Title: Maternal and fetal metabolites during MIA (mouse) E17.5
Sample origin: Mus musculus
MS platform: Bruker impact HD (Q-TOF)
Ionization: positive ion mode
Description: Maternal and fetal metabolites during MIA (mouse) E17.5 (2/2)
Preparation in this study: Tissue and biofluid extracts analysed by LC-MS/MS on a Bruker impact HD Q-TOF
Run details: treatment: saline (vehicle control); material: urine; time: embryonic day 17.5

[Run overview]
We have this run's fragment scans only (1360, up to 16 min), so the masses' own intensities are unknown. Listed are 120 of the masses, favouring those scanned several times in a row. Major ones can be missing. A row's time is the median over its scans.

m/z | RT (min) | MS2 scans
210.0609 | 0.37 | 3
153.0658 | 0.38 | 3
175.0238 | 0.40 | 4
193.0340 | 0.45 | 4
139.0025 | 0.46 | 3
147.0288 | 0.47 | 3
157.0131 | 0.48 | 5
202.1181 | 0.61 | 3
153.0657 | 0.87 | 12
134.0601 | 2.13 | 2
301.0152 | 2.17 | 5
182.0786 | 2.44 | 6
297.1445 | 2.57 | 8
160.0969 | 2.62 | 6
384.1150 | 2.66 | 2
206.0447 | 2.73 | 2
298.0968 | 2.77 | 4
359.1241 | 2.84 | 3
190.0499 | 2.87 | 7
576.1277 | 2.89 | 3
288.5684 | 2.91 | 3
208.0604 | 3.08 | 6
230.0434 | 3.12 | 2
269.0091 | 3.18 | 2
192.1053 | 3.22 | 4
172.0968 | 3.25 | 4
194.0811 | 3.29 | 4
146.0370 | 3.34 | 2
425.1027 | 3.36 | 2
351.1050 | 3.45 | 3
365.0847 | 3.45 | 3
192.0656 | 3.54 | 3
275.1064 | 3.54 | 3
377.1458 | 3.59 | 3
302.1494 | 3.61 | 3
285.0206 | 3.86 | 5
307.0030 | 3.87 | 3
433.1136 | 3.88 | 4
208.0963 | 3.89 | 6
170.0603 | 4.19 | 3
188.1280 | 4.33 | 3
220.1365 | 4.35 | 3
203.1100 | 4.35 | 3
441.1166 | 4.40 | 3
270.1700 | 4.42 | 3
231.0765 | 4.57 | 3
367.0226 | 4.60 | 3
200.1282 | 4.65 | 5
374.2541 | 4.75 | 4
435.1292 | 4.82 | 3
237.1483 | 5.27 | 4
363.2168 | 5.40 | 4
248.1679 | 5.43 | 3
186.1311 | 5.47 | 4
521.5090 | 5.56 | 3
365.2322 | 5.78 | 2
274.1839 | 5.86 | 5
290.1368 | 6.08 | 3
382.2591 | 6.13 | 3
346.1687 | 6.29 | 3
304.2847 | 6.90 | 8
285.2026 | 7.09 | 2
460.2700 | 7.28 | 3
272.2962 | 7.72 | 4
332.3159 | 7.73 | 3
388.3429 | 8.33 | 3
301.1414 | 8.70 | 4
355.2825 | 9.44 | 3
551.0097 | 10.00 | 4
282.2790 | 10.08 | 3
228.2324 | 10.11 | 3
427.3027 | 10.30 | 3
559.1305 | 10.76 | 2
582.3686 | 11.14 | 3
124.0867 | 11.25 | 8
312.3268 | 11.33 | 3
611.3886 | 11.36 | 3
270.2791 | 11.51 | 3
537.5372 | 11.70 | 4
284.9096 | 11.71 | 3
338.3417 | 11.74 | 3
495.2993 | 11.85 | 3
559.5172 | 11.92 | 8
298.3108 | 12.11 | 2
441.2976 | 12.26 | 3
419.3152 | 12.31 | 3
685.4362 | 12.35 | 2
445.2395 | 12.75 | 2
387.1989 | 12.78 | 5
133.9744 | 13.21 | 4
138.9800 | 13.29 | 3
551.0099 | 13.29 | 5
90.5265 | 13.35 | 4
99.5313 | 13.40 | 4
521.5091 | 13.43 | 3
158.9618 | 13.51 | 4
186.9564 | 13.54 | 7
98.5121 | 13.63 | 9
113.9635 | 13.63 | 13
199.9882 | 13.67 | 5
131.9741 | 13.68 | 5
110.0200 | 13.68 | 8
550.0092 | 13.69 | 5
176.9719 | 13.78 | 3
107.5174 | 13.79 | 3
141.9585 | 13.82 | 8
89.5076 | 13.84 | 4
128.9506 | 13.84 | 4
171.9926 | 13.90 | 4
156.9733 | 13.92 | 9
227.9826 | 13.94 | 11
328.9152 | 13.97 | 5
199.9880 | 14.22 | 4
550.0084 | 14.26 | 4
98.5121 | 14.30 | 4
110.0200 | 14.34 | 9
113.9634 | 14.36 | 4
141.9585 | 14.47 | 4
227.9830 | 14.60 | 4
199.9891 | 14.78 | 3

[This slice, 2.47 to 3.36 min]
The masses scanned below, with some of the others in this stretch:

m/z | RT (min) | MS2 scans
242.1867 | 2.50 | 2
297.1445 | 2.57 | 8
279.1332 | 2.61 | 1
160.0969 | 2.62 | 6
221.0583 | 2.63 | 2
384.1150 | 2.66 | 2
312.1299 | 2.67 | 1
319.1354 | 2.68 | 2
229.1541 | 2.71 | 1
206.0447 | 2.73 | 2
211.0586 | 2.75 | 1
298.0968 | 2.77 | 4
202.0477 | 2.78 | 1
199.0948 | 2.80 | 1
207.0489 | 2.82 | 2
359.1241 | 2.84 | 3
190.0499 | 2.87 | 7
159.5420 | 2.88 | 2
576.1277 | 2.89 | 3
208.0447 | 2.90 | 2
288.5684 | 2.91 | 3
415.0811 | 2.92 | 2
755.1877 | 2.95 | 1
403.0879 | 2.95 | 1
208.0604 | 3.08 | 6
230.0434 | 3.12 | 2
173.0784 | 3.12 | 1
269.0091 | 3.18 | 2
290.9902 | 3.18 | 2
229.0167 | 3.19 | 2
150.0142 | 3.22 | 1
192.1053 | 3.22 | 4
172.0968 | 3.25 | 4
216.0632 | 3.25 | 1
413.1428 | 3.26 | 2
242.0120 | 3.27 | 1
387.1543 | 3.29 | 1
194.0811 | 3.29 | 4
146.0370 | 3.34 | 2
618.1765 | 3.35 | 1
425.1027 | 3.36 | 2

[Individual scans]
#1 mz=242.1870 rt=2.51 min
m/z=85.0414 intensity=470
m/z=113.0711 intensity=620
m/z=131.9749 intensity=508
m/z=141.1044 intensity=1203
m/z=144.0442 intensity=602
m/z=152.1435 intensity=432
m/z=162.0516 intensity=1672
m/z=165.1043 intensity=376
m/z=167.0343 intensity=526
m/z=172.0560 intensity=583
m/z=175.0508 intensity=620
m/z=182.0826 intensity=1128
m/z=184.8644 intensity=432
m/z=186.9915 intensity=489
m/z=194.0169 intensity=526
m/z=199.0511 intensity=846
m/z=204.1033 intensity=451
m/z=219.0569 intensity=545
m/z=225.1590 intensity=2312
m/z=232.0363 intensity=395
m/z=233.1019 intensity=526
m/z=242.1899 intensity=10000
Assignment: Neutral losses: NH3 to 225.1590. Formula: undetermined. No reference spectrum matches.

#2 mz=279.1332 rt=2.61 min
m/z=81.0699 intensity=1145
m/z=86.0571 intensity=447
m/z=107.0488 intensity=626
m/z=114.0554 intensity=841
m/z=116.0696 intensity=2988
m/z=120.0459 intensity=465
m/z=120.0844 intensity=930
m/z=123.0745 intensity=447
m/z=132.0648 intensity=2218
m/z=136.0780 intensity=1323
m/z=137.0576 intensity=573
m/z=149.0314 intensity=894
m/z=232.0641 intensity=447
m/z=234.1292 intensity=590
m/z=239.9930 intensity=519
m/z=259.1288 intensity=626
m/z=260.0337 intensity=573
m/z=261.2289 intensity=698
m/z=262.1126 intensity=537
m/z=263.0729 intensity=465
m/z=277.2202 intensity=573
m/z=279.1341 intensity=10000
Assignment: Formula: undetermined. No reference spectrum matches.

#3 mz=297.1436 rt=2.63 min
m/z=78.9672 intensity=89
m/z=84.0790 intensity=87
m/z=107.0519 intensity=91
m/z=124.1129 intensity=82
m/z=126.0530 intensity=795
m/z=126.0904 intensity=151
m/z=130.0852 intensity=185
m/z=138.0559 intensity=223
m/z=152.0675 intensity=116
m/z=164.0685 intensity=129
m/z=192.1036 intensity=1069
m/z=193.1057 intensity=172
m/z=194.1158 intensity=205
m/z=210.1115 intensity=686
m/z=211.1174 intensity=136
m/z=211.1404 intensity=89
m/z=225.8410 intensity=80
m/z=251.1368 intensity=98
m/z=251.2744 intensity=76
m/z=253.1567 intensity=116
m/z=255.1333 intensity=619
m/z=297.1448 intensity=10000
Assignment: Tentative composition C14H21N2O5+. Likely class: Carboxylic acids and derivatives.
Peak assignments: 124.1129: C8H14N+; 126.0904: C7H12NO+; 130.0852: C6H12NO2+; 138.0559: C7H8NO2+; 210.1115: C11H16NO3+; 253.1567: C13H21N2O3+; 255.1333: C12H19N2O4+; 297.1448: precursor
Possible structures for C14H20N2O5 [M+H]+ (probability): 0.09 CC(=O)NC(CCCCn1cc(O)c(=O)cc1C)C(=O)O (in silico); 0.04 CC(=O)NC(CCCCn1ccc(=O)c(O)c1C)C(=O)O (in silico); 0.87 not listed

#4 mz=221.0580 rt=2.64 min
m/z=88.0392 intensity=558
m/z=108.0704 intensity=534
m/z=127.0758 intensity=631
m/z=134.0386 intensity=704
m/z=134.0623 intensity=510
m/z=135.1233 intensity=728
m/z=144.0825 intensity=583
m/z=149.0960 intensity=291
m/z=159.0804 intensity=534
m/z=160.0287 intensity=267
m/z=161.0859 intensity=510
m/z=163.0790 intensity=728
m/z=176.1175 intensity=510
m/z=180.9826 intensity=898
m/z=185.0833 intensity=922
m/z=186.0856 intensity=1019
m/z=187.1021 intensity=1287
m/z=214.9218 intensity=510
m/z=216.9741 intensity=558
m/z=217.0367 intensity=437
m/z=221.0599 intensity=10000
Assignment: The ion is C10H10ClN4+. This scan alone may not settle the call.

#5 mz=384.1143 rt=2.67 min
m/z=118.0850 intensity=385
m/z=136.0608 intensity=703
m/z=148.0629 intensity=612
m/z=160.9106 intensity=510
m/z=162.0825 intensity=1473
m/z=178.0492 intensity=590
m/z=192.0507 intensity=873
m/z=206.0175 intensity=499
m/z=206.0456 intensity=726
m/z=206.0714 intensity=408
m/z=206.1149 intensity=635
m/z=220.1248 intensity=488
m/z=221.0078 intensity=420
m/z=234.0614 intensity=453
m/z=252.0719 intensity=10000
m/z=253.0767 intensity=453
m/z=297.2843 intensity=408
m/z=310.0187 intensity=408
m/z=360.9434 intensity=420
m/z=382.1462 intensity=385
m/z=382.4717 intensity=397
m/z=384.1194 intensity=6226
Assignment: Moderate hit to S-N6-succinyladenosine, O=C(O)CC(Nc1ncnc2c1ncn2C1OC(CO)C(O)C1O)C(=O)O; C14H17N5O8 as [M+H]+. The formula is firmer than the structure. Compound class: Nucleosides, nucleotides, and analogues / Purine nucleosides.
Peak assignments: 206.0714: C13H8N3+; 384.1194: precursor

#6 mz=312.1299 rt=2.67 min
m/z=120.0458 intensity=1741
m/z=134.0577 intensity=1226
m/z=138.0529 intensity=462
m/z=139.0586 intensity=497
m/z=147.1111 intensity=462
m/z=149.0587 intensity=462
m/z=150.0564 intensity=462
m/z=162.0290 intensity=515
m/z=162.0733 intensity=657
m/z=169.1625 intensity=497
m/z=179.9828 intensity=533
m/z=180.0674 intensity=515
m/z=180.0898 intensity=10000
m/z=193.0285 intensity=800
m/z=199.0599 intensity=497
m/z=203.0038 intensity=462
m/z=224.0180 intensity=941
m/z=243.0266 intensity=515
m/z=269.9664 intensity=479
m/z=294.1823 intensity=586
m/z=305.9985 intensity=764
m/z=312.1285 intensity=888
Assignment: C12H18N5O5+; most likely C12H17N5O5 as [M+H]+. No structure assigned.
Peak assignments: 149.0587: C9H9O2+; 162.0290: C7H4N3O2+; 312.1285: precursor
Possible structures for C12H17N5O5 [M+H]+ (probability): 0.25 N2,N2-Dimethylguanosine, CN(C)c1nc2c(ncn2C2OC(CO)C(O)C2O)c(=O)[nH]1; 0.75 not listed

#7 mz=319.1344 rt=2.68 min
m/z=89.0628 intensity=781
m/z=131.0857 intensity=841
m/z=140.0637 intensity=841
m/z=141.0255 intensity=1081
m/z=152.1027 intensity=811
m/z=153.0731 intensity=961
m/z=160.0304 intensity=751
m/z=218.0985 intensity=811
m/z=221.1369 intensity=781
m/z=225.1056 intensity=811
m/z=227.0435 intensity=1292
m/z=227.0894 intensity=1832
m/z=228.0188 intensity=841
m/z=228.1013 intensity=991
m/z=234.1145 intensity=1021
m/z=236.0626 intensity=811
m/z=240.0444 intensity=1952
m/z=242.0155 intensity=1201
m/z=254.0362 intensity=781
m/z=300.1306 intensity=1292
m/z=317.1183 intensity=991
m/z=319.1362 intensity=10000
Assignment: Formula: undetermined. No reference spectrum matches.

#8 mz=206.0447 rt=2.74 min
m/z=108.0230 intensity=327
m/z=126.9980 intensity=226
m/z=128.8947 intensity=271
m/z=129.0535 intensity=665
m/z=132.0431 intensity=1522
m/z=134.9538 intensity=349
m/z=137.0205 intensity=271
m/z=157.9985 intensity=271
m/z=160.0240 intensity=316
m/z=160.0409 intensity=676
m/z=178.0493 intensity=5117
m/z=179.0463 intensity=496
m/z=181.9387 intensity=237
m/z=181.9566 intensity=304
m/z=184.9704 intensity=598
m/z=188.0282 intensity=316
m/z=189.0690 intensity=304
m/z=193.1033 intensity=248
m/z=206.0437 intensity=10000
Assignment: C10H8NO4+; most likely C10H7NO4 as [M+H]+. No structure assigned.
Peak assignments: 132.0431: C8H6NO+; 178.0493: C9H8NO3+; 206.0437: precursor
Possible structures for C10H7NO4 [M+H]+ (probability): 0.43 xanthurenic acid, O=C(O)c1cc(O)c2cccc(O)c2n1; 0.05 6-hydroxykynurenic acid, O=C(O)c1cc(=O)c2cc(O)ccc2[nH]1; 0.04 8-hydroperoxyquinoline-2-carboxylic acid, O=C(O)c1ccc2cccc(OO)c2n1; 0.48 not listed

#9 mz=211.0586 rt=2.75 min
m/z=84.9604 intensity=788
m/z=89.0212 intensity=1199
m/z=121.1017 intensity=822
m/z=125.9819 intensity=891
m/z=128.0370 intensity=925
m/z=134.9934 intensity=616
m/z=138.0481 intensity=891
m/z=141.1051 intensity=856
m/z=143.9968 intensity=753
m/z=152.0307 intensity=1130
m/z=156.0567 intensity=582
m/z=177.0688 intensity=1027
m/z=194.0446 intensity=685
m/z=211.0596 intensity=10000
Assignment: Tentative composition C8H12NaO5+. Another ion of the same compound would help confirm this.

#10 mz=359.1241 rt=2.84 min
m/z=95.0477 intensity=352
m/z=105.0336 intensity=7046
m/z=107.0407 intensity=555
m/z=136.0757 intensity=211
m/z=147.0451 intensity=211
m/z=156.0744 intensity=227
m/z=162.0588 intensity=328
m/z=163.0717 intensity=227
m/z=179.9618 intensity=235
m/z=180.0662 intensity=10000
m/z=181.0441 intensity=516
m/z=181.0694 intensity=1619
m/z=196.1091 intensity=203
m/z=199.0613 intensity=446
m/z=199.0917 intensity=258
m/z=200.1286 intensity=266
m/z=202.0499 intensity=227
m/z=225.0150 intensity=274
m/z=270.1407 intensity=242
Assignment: The ion is C18H19N2O6+. Likely class: Benzene and substituted derivatives.
Peak assignments: 105.0336: C7H5O+; 180.0662: C9H10NO3+; 181.0441: C4H9N2O6+; 199.0613: C9H11O5+

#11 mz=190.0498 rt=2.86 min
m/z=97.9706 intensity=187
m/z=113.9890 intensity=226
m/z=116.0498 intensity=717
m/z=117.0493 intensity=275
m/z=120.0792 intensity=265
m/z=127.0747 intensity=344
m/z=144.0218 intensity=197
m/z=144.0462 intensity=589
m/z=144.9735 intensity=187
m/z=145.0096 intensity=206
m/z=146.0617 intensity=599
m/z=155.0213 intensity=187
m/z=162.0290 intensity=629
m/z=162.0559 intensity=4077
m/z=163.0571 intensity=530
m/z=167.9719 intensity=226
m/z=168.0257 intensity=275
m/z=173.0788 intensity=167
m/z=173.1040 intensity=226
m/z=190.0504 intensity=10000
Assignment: C10H8NO3+; most likely C10H7NO3 as [M+H]+. No structure assigned.
Peak assignments: 116.0498: C8H6N+; 162.0559: C9H8NO2+; 190.0504: precursor

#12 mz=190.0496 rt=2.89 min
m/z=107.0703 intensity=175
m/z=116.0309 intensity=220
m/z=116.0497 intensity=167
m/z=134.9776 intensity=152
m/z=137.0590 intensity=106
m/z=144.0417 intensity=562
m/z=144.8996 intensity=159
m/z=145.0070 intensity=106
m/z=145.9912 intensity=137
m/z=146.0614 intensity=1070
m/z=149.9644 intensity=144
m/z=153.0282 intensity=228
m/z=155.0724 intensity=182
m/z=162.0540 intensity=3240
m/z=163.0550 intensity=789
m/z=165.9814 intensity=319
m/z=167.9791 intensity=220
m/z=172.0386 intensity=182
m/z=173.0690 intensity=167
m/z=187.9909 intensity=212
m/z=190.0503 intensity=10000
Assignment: C10H8NO3+; most likely C10H7NO3 as [M+H]+. No structure assigned. Likely class: Quinolines and derivatives.
Peak assignments: 116.0497: C8H6N+; 146.0614: C9H8NO+; 162.0540: C9H8NO2+; 172.0386: C10H6NO2+; 190.0503: precursor

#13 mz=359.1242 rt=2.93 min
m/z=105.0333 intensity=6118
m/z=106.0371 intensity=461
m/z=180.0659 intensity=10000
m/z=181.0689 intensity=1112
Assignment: The ion is C18H19N2O6+. Likely class: Benzene and substituted derivatives.
Peak assignments: 105.0333: C7H5O+; 180.0659: C9H10NO3+

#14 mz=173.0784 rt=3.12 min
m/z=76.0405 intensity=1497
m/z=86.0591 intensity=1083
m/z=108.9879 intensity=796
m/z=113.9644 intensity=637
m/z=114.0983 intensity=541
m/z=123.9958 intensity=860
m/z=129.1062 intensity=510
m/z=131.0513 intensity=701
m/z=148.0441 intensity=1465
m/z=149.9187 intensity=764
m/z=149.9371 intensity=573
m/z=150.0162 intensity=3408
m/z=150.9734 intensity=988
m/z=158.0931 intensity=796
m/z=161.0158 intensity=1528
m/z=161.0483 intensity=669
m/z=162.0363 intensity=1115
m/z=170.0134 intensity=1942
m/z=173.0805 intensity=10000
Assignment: Formula: undetermined. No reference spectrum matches.

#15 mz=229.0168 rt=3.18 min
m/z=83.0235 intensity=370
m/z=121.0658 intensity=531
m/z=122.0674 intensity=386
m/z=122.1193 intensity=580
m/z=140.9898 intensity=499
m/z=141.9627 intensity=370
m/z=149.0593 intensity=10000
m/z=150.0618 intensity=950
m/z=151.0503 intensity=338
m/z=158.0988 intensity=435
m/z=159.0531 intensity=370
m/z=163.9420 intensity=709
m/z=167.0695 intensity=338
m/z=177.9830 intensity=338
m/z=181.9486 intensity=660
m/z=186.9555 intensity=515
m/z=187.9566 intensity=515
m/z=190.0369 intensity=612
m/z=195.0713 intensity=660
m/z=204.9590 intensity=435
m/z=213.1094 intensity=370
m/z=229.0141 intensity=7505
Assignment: Neutral losses: SO3 to 149.0593. Formula: undetermined. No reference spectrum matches.

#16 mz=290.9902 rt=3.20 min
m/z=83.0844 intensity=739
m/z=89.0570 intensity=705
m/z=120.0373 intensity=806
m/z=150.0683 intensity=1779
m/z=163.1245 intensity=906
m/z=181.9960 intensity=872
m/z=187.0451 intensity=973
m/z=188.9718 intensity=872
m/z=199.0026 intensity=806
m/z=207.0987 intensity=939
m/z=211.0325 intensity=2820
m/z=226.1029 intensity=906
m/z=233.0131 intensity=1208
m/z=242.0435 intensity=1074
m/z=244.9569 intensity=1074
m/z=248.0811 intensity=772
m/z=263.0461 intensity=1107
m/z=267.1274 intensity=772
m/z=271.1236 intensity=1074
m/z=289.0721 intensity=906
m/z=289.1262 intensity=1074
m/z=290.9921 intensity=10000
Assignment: Neutral losses: SO3 to 211.0325. Formula: undetermined. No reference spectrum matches.

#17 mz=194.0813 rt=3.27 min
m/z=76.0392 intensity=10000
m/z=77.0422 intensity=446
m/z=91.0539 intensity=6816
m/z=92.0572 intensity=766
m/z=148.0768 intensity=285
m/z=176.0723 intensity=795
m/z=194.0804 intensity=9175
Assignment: C10H11NO3, seen as [M+H]+. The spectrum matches Phenylacetylglycine, O=C(O)CNC(=O)Cc1ccccc1 (MSI level 2). Compound class: Organic acids and derivatives / Carboxylic acids and derivatives.
Peak assignments: 76.0392: C2H6NO2+; 91.0539: C7H7+ benzyl/tropylium; 194.0804: precursor

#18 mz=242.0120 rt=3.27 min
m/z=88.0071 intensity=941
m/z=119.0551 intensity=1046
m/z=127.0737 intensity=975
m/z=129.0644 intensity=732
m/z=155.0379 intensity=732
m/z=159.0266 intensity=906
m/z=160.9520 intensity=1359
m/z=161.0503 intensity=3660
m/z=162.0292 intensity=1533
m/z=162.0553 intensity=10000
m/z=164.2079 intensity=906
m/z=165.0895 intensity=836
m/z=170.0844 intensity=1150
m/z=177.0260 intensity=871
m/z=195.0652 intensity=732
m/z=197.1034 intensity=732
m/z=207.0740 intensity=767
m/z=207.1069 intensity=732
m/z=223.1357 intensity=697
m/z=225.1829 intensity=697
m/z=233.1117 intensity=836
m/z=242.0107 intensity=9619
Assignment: Tentative composition C9H8NO5S+.
Peak assignments: 162.0553: C9H8NO2+; 242.0107: precursor
Possible structures for C9H7NO5S [M+H]+ (probability): 0.08 3-hydroxy-2-oxo-1H-quinoline-5-sulfonic acid, O=c1[nH]c2cccc(S(=O)(=O)O)c2cc1O; 0.03 3-hydroxy-2-oxo-1H-quinoline-6-sulfonic acid, O=c1[nH]c2ccc(S(=O)(=O)O)cc2cc1O; 0.89 not listed

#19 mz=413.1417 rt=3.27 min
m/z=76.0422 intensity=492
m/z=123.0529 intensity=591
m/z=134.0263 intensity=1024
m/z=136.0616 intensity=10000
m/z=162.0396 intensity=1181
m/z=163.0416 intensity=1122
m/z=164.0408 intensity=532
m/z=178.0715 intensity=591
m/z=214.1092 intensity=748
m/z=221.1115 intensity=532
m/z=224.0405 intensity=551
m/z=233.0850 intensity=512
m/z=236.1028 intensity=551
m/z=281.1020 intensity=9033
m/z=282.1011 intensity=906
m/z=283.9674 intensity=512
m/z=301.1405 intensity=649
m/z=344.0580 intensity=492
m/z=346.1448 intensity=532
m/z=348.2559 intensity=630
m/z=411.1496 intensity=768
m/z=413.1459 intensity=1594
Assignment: [M+H]+ of C15H20N6O8; best candidate, uncertain: N6-Threonylcarbamoyladenosine, CC(O)C(NC(=O)Nc1ncnc2c1ncn2C1OC(CO)C(O)C1O)C(=O)O.
Peak assignments: 162.0396: C5H8NO5+; 236.1028: C11H14N3O3+; 413.1459: precursor
Possible structures for C15H20N6O8 [M+H]+ (probability): 0.50 N6-Threonylcarbamoyladenosine, CC(O)C(NC(=O)Nc1ncnc2c1ncn2C1OC(CO)C(O)C1O)C(=O)O; 0.05 CC(O)C(NC(=O)N(c1ncnc2nc[nH]c12)C1OC(CO)C(O)C1O)C(=O)O; 0.05 CC(O)C(NC(=O)Nc1ncnc2c1ncn2C1(CO)OCC(O)C1O)C(=O)O; 0.40 not listed

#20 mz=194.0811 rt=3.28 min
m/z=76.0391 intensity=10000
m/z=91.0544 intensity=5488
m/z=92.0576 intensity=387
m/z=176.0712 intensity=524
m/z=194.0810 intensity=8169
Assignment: [M+H]+ of Phenylacetylglycine (C10H11NO3); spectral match. O=C(O)CNC(=O)Cc1ccccc1. (Organic acids and derivatives > Carboxylic acids and derivatives).
Peak assignments: 76.0391: C2H6NO2+; 91.0544: C7H7+ benzyl/tropylium; 176.0712: C10H10NO2+; 194.0810: precursor

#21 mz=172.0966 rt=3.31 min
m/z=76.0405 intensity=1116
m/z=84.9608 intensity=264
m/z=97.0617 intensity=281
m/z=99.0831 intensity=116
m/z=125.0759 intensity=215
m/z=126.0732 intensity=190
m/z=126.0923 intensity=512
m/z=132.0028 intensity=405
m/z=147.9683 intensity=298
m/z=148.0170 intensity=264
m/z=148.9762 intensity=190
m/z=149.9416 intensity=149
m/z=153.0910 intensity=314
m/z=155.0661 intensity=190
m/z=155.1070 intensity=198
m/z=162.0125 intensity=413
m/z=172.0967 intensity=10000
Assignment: C8H14NO3+; most likely C8H13NO3 as [M+H]+. No structure assigned.

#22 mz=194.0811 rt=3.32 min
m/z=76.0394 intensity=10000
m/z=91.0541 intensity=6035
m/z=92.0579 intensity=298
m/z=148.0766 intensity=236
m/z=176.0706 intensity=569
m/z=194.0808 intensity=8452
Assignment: The ion is C10H12NO3+. May be an in-source fragment.
Peak assignments: 76.0394: C2H6NO2+; 91.0541: C7H7+; 176.0706: C10H10NO2+; 194.0808: precursor

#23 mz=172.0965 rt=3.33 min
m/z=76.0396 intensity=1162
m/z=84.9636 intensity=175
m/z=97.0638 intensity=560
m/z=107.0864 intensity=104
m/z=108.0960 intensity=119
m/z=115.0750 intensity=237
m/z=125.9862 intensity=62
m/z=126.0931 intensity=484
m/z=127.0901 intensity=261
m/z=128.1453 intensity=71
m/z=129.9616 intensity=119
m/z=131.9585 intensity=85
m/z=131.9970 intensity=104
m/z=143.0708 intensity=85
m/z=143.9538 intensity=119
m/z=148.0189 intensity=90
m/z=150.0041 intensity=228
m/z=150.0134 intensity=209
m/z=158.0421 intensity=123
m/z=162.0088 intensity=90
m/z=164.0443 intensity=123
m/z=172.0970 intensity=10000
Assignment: C8H14NO3+; most likely C8H13NO3 as [M+H]+. No structure assigned.

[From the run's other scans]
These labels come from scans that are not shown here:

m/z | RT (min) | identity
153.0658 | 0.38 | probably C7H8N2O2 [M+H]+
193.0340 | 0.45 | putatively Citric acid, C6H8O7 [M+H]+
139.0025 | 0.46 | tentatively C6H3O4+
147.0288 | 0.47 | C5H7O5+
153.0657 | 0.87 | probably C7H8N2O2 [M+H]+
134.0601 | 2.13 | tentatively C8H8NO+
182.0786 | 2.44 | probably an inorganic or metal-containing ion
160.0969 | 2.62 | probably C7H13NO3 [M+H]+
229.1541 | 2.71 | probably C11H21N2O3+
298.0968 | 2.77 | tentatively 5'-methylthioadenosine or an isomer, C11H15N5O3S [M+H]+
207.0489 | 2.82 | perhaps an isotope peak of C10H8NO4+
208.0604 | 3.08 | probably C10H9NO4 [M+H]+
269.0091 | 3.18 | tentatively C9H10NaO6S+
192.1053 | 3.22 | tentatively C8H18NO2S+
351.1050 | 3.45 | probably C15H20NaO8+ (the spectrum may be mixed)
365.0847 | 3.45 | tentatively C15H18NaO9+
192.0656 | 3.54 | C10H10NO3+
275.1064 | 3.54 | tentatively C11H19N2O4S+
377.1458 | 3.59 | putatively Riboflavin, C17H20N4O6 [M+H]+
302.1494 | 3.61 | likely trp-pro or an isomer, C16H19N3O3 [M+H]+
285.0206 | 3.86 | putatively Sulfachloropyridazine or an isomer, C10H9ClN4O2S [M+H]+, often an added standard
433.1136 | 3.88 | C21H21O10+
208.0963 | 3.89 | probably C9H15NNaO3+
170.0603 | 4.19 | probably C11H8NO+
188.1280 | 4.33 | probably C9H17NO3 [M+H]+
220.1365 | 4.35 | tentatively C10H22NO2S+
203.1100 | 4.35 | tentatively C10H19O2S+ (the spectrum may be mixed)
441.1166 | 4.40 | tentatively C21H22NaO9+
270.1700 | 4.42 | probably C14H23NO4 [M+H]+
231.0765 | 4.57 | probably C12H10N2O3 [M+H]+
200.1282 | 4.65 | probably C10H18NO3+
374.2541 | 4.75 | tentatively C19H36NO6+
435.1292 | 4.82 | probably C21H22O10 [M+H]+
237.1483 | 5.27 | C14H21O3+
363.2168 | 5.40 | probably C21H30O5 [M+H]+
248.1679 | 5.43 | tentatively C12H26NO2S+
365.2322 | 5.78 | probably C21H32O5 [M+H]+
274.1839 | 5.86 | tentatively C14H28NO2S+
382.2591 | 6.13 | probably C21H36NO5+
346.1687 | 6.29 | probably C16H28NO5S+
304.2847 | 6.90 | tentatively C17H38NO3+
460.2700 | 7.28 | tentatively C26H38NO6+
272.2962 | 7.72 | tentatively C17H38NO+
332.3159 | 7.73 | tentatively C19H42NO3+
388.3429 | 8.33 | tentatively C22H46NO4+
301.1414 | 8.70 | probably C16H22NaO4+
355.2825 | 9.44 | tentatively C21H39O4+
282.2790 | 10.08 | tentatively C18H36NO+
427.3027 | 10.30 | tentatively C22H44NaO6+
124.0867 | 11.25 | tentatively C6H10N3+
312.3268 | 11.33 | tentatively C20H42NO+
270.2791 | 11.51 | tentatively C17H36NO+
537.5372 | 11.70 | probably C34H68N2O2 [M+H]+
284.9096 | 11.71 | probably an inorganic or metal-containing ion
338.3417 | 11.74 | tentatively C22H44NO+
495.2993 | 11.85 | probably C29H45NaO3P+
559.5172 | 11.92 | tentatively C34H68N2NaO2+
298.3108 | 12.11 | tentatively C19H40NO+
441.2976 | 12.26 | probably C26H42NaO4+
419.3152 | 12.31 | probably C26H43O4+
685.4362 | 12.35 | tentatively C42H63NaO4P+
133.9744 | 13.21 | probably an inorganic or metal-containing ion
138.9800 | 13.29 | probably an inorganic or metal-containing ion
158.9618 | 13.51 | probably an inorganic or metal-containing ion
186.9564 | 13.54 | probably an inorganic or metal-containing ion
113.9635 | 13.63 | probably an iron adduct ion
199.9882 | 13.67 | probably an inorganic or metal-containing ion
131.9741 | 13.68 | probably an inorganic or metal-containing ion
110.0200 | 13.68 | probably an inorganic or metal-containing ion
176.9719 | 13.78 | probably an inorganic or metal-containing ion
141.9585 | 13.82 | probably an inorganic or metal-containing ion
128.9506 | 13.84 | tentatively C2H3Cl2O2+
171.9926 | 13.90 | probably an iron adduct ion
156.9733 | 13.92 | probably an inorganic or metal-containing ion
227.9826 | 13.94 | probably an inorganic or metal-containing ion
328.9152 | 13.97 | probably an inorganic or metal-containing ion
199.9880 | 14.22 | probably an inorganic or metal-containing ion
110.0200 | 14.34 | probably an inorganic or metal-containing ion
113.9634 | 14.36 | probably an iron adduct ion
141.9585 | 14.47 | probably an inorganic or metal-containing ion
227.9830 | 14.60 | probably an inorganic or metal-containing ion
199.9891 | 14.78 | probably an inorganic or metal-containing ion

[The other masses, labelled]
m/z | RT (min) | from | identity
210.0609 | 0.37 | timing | probably [M+NH4]+ of the molecule that gives 193.0340 (putatively Citric acid)
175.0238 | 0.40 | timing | probably [M+H-H2O]+ of the molecule that gives 193.0340 (putatively Citric acid)
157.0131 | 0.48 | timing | probably [M+H-2H2O]+ of the molecule that gives 193.0340 (putatively Citric acid)
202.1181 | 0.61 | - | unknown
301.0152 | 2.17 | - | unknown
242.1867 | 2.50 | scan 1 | unknown
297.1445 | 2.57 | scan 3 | tentatively C14H21N2O5+
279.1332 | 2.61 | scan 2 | unknown
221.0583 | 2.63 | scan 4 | probably C10H10ClN4+
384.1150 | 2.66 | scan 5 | tentatively S-N6-succinyladenosine or an isomer, C14H17N5O8 [M+H]+
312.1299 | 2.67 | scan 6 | probably C12H17N5O5 [M+H]+
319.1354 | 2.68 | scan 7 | unknown
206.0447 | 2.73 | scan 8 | probably C10H7NO4 [M+H]+
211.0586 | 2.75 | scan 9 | tentatively C8H12NaO5+
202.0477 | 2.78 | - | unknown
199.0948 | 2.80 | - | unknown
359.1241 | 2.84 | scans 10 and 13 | C18H19N2O6+
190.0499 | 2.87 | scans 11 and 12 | probably C10H7NO3 [M+H]+
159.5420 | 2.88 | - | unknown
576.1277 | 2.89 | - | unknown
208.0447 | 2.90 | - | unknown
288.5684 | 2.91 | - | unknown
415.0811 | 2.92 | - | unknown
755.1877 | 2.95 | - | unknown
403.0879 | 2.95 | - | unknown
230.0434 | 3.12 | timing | probably [M+Na]+ of the molecule that gives 208.0604 (C10H9NO4)
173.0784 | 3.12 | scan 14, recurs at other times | unknown (perhaps background, or a peak's tail)
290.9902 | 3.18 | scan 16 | unknown
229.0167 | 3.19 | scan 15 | unknown
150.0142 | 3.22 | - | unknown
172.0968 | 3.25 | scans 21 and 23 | probably C8H13NO3 [M+H]+
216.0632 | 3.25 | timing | probably [M+Na]+ of the molecule that gives 194.0811 (putatively Phenylacetylglycine)
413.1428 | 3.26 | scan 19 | tentatively N6-Threonylcarbamoyladenosine, C15H20N6O8 [M+H]+
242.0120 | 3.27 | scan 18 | tentatively C9H8NO5S+
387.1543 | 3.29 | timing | probably [2M+H]+ of the molecule that gives 194.0811 (putatively Phenylacetylglycine)
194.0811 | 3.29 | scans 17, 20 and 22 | putatively Phenylacetylglycine, C10H11NO3 [M+H]+
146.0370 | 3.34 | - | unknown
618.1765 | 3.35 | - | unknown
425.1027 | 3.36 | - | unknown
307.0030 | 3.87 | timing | probably [M+Na]+ of the molecule that gives 285.0206 (putatively Sulfachloropyridazine or an isomer), often an added standard
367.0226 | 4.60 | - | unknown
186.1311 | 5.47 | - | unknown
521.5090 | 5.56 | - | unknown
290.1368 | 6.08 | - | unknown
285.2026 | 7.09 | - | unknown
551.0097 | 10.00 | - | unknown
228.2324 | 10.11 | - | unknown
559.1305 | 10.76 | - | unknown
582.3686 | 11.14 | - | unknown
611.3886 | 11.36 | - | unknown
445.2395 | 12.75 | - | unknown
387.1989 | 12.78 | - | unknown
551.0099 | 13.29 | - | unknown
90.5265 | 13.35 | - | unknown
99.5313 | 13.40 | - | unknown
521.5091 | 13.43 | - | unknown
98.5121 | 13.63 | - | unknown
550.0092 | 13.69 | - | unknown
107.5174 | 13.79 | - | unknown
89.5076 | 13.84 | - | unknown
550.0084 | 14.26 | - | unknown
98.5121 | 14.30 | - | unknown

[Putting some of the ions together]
- At 0.45 min, 4 masses probably come from one molecule, putatively Citric acid (C6H8O7): 193.0340 [M+H]+, 210.0609 [M+NH4]+, 175.0238 [M+H-H2O]+ and 157.0131 [M+H-2H2O]+.
- At 3.08 min, 2 masses probably come from one molecule, C10H9NO4: 208.0604 [M+H]+ and 230.0434 [M+Na]+.
- At 3.29 min, 3 masses probably come from one molecule, putatively Phenylacetylglycine (C10H11NO3): 194.0811 [M+H]+, 216.0632 [M+Na]+ and 387.1543 [2M+H]+.
- At 3.86 min, 2 masses probably come from one molecule, putatively Sulfachloropyridazine or an isomer (C10H9ClN4O2S), often an added standard: 285.0206 [M+H]+ and 307.0030 [M+Na]+.